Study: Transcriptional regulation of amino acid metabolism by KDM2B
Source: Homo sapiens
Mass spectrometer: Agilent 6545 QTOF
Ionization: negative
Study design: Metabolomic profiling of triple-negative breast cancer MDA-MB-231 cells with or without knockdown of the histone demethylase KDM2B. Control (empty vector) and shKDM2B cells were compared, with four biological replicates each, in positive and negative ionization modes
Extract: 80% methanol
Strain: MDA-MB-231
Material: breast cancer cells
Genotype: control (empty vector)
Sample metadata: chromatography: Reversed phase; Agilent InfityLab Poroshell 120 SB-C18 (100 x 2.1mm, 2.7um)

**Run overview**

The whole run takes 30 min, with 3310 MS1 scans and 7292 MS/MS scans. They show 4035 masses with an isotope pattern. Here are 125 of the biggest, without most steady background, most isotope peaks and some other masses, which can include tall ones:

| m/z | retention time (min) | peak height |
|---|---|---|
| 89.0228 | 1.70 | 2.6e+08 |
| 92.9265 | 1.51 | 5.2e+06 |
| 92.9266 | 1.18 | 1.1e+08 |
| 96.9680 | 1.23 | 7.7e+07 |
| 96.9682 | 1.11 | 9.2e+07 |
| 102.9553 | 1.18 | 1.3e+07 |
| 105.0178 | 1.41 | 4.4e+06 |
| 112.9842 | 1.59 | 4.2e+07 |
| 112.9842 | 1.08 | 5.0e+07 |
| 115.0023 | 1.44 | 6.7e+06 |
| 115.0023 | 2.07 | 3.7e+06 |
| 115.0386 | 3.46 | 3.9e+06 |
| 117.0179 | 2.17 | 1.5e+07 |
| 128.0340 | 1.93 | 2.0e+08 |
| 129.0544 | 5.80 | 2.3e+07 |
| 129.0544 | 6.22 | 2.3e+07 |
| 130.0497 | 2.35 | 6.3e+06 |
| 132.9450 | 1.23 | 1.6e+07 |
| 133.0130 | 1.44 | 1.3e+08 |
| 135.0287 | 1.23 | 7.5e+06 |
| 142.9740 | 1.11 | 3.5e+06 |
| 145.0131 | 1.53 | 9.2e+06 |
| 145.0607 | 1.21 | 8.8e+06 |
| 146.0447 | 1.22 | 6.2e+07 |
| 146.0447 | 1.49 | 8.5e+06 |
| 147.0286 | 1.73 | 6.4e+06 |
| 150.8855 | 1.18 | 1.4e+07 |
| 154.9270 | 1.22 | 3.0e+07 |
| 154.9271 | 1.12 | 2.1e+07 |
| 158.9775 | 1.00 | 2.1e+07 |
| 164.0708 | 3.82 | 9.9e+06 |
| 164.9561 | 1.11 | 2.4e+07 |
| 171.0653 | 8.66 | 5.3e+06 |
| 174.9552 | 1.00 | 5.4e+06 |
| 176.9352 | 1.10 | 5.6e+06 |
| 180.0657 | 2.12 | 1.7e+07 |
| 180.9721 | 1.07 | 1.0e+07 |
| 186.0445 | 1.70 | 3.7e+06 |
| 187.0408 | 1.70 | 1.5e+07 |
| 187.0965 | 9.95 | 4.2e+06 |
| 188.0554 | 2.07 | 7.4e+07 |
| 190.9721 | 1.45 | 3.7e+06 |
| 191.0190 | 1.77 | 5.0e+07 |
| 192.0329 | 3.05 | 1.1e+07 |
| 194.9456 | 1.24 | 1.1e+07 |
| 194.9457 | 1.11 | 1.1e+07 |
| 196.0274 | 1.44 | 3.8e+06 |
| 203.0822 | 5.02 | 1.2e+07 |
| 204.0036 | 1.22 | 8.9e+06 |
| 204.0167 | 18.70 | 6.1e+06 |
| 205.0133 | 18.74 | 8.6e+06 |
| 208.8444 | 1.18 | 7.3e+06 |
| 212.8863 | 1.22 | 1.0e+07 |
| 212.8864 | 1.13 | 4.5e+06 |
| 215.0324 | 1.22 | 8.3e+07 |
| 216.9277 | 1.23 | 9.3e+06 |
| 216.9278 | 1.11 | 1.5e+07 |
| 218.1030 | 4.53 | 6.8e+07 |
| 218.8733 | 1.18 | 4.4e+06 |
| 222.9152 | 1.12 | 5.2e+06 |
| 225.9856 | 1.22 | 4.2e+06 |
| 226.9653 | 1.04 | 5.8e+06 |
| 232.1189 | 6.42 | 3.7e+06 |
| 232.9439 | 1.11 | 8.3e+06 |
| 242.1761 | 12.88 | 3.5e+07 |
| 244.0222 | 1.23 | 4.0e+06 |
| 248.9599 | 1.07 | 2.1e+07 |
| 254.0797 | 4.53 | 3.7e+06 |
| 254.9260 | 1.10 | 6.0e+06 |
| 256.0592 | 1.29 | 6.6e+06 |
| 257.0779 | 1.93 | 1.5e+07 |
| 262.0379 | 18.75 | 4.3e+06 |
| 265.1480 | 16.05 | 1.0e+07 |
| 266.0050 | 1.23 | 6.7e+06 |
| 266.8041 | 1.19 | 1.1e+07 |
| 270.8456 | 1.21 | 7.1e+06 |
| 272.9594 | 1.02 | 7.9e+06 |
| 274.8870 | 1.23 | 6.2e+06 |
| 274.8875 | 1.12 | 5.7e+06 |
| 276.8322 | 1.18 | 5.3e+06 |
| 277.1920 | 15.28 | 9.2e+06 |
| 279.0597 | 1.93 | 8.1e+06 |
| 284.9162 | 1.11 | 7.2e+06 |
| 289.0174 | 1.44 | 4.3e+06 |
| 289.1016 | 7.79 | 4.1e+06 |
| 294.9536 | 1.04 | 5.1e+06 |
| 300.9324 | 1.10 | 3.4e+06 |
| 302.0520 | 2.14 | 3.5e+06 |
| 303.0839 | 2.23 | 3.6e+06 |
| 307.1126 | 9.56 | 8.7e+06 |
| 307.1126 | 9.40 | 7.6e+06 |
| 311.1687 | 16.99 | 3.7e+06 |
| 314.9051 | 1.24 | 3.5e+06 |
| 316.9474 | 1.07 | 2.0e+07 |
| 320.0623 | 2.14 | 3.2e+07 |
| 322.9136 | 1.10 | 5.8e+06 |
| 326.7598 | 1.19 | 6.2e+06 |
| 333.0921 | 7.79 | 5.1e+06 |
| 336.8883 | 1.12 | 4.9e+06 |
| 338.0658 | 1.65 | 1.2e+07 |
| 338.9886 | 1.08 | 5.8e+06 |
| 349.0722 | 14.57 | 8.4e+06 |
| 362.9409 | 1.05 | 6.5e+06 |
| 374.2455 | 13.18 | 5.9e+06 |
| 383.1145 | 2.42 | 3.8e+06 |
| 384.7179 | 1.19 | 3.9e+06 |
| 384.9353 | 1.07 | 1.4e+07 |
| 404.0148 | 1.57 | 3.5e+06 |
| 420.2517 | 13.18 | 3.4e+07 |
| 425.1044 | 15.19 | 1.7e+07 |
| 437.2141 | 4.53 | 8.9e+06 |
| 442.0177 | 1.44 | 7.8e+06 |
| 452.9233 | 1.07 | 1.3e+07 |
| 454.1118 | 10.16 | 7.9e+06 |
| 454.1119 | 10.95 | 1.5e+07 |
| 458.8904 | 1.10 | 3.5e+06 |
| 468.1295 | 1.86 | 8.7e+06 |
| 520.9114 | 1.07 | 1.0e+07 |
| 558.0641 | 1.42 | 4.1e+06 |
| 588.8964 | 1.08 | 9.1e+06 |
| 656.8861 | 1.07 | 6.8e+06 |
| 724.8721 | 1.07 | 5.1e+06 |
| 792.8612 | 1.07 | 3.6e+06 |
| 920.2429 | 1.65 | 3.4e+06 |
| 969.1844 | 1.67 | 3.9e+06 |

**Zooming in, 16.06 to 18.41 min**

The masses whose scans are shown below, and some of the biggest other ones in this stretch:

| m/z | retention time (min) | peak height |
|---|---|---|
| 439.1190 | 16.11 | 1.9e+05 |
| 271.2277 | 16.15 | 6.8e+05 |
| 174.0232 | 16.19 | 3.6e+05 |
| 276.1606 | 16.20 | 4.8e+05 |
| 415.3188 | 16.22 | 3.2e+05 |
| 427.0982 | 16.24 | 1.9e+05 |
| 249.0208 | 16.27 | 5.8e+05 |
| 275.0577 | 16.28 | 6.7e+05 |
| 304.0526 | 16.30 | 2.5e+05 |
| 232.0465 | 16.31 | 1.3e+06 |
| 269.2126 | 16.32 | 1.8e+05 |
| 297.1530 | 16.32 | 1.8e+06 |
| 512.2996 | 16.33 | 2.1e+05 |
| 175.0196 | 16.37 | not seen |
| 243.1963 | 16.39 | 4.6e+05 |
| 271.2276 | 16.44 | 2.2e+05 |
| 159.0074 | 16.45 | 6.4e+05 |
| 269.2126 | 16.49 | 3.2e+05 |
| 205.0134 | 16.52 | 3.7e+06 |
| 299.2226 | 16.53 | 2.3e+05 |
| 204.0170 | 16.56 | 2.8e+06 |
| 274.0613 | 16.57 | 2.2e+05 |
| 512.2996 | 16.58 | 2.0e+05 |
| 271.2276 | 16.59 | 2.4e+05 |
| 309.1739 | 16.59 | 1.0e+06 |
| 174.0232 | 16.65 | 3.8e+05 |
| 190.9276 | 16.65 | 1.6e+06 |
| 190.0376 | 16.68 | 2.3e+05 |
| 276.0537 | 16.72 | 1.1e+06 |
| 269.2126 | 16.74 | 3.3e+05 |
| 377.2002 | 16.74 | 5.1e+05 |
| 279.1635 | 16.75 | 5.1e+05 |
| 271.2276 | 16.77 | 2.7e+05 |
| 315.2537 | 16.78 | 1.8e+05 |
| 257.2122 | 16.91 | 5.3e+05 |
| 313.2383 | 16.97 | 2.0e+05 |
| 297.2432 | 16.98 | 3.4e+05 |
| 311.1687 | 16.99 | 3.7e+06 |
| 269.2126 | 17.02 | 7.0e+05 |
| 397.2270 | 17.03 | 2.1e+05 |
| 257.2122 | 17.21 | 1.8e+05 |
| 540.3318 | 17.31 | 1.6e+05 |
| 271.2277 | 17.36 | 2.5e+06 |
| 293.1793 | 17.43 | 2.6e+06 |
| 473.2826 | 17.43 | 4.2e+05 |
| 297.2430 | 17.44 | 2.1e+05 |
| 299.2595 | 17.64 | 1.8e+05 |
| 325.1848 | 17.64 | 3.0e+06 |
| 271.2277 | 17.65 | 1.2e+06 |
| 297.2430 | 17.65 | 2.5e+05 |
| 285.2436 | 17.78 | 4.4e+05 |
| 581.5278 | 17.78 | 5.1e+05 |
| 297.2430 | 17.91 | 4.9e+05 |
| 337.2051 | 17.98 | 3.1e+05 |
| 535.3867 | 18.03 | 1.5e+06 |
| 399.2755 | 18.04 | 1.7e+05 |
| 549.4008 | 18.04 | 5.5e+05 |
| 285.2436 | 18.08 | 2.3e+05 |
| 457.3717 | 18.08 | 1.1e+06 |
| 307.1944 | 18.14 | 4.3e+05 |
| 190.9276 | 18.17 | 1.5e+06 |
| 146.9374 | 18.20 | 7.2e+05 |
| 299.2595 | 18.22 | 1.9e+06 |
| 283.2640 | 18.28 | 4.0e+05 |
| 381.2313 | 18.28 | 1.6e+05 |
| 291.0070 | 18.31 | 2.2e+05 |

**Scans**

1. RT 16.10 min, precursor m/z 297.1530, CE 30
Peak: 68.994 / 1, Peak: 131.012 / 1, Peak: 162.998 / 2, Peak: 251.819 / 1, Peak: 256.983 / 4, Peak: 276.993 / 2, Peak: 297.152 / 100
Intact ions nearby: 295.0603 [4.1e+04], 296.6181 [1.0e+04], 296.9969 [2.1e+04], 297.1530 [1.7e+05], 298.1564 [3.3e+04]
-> Tentative composition C16H25O3S-. A better scan would help confirm this.

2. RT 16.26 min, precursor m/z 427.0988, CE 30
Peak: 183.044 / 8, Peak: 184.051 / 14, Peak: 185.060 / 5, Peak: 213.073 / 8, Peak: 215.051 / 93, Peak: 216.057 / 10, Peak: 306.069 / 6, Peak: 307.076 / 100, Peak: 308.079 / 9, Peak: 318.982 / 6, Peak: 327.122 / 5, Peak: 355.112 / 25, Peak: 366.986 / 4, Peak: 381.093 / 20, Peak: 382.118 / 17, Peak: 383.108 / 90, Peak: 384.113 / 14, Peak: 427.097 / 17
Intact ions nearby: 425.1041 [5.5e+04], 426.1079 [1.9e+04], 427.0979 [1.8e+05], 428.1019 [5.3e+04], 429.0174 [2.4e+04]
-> Assigned product ions: 355.112 C24H16FO2-, 307.076 C19H12FO3-. Tentative composition C26H16FO5-.

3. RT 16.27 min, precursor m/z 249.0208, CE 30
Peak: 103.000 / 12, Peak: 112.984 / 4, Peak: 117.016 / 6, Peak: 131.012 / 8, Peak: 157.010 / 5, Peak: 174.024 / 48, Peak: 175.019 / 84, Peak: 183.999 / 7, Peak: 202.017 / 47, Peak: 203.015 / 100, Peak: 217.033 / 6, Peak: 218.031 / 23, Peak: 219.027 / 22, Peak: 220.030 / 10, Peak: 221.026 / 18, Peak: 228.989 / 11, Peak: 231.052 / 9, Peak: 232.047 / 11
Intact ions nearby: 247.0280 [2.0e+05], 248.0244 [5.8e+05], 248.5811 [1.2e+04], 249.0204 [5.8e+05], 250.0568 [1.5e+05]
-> Losses from the precursor: CH2O2 to 203.015, C2H2O3 to 175.019. No confident formula. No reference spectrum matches.

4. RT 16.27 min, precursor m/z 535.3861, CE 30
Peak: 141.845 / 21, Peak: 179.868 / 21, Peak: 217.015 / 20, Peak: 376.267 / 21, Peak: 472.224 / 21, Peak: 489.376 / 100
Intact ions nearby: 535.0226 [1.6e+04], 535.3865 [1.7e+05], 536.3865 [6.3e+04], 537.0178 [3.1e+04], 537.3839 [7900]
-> Losses from the precursor: CH2O2 to 489.376. Formula candidates: C29H51N4O5-, score 0.08. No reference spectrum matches.

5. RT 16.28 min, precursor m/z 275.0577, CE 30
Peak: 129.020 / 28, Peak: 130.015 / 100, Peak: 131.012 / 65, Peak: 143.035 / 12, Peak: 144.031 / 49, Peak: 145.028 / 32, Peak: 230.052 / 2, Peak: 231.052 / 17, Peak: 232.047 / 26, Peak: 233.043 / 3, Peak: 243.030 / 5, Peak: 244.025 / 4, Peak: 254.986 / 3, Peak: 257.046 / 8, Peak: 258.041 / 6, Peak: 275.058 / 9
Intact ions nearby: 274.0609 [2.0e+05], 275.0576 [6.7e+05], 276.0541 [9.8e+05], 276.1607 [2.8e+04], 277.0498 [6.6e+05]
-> Likely nickel adduct ion: NiC12H15N3O-. Confidence 0.51.

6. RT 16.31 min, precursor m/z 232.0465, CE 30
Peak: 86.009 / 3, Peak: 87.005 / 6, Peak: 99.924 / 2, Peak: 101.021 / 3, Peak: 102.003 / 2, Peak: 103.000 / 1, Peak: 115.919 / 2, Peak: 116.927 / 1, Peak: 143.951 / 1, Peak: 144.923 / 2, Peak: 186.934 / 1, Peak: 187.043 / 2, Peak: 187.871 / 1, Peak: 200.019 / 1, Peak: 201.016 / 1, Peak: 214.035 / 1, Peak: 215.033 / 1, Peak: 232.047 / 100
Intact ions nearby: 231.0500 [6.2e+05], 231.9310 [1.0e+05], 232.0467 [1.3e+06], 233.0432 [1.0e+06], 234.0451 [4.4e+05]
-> Losses from the precursor: H2O to 214.035, CH4O to 200.019. No confident formula. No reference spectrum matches.

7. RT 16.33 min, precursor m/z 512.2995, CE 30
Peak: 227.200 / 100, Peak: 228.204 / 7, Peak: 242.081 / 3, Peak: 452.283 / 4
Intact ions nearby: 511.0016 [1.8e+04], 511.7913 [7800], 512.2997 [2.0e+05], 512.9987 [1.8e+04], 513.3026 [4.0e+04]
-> Tentatively the lipid LPC 14:0 (C22H46NO7P, [M+HCOO]-). Confidence 0.66.

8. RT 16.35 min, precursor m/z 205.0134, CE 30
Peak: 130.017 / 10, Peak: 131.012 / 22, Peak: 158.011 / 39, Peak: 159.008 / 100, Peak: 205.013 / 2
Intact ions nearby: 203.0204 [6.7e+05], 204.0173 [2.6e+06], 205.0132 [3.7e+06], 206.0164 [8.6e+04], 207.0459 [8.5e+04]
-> Losses from the precursor: C2H2O3 to 131.012. Tentative composition C10H5O5-. Another ion of the same compound would help confirm this. Confidence 0.71.

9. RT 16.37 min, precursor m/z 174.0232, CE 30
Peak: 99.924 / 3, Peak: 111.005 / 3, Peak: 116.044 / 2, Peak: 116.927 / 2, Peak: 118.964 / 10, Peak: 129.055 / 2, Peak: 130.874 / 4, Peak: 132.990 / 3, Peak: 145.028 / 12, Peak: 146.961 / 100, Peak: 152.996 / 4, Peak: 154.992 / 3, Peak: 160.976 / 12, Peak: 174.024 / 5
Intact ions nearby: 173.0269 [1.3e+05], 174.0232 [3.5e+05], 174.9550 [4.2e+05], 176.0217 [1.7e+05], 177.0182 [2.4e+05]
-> Likely inorganic or metal-containing ion. Confidence 0.80.

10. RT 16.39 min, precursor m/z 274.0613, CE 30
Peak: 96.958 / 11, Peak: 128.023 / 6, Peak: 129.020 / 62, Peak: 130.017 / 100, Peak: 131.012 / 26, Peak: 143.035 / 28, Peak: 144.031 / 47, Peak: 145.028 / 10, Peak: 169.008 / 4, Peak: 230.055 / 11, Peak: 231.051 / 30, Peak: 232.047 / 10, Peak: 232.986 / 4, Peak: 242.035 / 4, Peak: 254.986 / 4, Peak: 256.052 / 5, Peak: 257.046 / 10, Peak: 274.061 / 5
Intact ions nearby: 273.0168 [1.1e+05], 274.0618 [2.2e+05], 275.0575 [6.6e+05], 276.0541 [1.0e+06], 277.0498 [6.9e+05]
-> No confident formula. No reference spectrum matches.

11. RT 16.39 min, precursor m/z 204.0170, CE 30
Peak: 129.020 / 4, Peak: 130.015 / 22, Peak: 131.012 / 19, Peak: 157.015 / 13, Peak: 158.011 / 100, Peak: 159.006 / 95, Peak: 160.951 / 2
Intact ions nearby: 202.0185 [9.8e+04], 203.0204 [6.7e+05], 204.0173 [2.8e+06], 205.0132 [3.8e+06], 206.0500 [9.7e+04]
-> Losses from the precursor: CH2O2 to 158.011, C2H2O3 to 130.015. No confident formula. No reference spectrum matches.

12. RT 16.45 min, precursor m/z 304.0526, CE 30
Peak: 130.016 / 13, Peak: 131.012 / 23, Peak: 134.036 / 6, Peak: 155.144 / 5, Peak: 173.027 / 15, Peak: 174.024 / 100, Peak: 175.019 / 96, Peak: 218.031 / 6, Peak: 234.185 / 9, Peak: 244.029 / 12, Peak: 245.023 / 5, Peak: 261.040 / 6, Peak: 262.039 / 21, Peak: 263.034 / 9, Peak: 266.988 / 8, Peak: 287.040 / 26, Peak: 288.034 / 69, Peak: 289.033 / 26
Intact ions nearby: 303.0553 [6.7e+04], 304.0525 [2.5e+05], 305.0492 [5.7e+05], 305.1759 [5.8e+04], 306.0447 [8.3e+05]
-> Losses from the precursor: C2H2O to 262.039, C2H4O2 to 244.029. No confident formula. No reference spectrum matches.

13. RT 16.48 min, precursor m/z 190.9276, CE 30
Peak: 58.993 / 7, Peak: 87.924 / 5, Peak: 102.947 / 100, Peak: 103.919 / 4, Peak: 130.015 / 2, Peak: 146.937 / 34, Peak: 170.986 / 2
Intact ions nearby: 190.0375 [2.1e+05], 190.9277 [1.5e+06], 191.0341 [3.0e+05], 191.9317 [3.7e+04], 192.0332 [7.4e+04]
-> Likely inorganic or metal-containing ion. Confidence 0.80.

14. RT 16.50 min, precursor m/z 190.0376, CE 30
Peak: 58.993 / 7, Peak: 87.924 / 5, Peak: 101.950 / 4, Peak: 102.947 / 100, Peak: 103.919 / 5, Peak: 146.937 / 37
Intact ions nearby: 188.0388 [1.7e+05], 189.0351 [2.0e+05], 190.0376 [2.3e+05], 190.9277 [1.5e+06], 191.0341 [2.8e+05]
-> Likely inorganic or metal-containing ion. Confidence 0.80.

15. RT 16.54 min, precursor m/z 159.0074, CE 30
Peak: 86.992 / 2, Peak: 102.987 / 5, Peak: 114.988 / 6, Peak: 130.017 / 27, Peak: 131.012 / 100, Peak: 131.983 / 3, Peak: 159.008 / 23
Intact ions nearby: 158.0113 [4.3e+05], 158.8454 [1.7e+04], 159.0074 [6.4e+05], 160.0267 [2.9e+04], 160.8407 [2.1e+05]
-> Losses from the precursor: CO to 131.012. C9H3O3-; most likely C9H4O3 as [M-H]-. No structure assigned. Confidence 0.84.

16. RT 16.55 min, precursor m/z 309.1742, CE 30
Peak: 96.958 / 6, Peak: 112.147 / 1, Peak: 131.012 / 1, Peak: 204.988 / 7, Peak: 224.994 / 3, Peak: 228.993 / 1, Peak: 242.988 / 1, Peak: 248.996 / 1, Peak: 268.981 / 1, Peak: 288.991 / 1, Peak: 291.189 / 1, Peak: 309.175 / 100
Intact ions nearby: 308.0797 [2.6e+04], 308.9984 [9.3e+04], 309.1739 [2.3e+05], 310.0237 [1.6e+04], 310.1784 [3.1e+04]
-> Likely magnesium adduct ion: MgC16H29O2S-. Confidence 0.52.

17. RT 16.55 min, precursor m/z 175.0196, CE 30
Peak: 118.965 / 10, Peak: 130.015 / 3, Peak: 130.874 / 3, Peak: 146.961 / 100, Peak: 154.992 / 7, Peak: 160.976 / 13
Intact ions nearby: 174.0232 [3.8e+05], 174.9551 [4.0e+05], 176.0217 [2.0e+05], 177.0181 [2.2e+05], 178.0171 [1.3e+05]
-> Likely inorganic or metal-containing ion. Confidence 0.80.

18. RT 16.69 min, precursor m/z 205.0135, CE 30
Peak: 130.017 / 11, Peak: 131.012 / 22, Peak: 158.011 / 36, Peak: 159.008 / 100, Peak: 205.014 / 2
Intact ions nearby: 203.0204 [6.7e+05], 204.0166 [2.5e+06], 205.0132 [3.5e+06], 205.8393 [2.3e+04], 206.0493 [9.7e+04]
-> Losses from the precursor: C2H2O3 to 131.012. Tentative composition C10H5O5-. Another ion of the same compound would help confirm this. Confidence 0.69.

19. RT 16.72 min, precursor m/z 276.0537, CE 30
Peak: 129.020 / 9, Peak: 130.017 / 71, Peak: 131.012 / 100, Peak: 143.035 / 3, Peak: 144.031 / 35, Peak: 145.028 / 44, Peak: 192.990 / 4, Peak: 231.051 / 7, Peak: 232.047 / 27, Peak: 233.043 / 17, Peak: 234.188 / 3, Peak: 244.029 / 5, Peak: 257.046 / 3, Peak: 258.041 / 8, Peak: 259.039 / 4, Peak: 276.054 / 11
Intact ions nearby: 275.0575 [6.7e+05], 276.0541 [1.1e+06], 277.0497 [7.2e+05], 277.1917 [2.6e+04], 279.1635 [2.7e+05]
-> Formula candidates: C13H11ClN3O2-, score 0.27. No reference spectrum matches.

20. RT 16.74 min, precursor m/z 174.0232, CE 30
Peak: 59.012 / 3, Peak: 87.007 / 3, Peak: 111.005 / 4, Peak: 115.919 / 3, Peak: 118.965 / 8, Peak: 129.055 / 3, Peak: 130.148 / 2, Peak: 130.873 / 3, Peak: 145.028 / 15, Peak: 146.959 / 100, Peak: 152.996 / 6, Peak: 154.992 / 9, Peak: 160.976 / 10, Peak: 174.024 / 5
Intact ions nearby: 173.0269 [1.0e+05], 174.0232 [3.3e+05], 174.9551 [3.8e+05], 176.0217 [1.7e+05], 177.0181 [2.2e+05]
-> Likely inorganic or metal-containing ion. Confidence 0.80.

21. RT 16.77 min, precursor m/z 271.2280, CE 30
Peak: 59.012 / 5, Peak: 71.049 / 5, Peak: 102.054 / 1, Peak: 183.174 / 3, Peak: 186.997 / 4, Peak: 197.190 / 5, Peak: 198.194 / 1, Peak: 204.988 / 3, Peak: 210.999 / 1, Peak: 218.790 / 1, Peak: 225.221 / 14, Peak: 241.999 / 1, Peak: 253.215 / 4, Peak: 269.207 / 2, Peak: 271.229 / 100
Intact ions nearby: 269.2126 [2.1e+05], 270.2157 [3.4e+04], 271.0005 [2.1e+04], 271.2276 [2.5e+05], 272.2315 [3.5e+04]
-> Losses from the precursor: H2O to 253.215, CH2O2 to 225.221. No confident formula. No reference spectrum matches.

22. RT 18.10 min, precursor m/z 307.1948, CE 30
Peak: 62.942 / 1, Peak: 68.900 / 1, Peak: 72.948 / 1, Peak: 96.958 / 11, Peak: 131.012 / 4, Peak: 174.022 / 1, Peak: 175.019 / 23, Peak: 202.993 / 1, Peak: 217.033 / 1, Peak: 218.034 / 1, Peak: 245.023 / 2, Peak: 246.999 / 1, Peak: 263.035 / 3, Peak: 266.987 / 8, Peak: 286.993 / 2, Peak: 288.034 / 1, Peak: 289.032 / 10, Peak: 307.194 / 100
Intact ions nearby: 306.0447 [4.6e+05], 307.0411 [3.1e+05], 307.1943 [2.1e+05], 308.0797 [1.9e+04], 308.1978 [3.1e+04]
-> C15H31O4S-; most likely C15H32O4S as [M-H]-. No structure assigned. The spectrum may be mixed.

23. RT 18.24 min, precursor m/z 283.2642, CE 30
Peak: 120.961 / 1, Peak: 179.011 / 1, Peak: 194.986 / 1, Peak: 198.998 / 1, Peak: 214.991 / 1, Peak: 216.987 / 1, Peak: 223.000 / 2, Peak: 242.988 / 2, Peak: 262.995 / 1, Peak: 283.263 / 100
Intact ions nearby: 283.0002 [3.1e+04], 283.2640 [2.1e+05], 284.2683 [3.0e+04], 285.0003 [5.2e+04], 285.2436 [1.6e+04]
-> The ion is C18H35O2-.

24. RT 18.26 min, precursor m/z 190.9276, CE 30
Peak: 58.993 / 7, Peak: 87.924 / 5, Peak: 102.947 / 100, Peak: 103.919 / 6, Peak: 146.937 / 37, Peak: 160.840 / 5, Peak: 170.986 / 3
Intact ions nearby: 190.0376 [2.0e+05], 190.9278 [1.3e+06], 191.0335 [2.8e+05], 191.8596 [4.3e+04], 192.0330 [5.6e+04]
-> Likely inorganic or metal-containing ion. Confidence 0.80.

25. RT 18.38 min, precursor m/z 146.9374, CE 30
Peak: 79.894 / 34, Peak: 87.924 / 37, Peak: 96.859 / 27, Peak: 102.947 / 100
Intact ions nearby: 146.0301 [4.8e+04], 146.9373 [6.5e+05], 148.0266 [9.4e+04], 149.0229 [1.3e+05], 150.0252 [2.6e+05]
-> Likely inorganic or metal-containing ion. Confidence 0.65.

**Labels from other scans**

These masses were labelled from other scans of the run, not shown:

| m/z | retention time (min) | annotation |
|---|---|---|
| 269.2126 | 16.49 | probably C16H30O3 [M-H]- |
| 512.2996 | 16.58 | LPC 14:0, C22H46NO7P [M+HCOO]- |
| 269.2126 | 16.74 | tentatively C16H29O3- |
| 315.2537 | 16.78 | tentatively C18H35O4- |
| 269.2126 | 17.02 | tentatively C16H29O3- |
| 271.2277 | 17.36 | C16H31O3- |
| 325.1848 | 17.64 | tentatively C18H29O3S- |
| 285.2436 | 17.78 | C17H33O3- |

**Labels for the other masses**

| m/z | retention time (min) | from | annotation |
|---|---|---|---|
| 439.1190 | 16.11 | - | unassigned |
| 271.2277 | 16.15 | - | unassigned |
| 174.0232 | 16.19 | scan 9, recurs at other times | probably an inorganic or metal-containing ion (perhaps background, or a peak's tail) |
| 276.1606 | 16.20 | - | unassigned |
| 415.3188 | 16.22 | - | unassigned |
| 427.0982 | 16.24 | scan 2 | tentatively C26H16FO5- |
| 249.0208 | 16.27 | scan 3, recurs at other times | unassigned (perhaps background, or a peak's tail) |
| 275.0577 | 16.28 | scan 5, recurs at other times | probably a nickel adduct ion (perhaps background, or a peak's tail) |
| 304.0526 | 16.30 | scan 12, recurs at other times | unassigned (perhaps background, or a peak's tail) |
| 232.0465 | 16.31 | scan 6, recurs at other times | unassigned (perhaps background, or a peak's tail) |
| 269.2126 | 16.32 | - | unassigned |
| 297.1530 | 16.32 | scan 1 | tentatively C16H25O3S- |
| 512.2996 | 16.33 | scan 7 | tentatively LPC 14:0, C22H46NO7P [M+HCOO]- |
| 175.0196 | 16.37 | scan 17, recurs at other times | probably an inorganic or metal-containing ion (not in the survey scan, so doubtful) (perhaps background, or a peak's tail) |
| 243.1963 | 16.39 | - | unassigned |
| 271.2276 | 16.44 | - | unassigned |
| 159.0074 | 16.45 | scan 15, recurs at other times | probably C9H4O3 [M-H]- (perhaps background, or a peak's tail) |
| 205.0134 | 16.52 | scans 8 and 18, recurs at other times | tentatively C10H5O5- (perhaps background, or a peak's tail) |
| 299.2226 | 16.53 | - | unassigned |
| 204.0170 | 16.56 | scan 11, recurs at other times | unassigned (perhaps background, or a peak's tail) |
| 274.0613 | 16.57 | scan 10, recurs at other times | unassigned (perhaps background, or a peak's tail) |
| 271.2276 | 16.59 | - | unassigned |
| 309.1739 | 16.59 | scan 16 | probably a magnesium adduct ion |
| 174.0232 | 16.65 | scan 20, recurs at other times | probably an inorganic or metal-containing ion (perhaps background, or a peak's tail) |
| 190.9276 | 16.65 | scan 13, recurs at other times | probably an inorganic or metal-containing ion (perhaps background, or a peak's tail) |
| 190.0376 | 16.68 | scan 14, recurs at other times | probably an inorganic or metal-containing ion (perhaps background, or a peak's tail) |
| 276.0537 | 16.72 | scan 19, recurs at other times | unassigned (perhaps background, or a peak's tail) |
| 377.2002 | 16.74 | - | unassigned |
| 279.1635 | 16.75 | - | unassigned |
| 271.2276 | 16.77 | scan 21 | unassigned |
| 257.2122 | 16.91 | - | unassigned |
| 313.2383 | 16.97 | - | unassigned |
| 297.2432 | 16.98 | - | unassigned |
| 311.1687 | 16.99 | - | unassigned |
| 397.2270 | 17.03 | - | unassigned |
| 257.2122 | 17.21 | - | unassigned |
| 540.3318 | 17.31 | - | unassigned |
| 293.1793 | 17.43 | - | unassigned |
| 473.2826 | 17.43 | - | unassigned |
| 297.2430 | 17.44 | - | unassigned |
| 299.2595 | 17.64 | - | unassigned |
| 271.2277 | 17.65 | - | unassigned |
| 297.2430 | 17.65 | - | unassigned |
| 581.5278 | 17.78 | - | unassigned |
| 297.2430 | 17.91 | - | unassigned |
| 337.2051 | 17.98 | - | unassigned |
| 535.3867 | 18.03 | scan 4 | unassigned |
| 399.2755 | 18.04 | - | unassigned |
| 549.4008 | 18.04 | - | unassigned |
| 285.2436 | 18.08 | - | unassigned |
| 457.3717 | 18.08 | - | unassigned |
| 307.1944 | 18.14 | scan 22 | probably C15H32O4S [M-H]- (the spectrum may be mixed) |
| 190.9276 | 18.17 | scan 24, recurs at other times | probably an inorganic or metal-containing ion (perhaps background, or a peak's tail) |
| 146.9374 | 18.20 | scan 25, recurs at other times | probably an inorganic or metal-containing ion (perhaps background, or a peak's tail) |
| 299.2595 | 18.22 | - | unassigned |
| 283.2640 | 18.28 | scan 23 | probably C18H35O2- |
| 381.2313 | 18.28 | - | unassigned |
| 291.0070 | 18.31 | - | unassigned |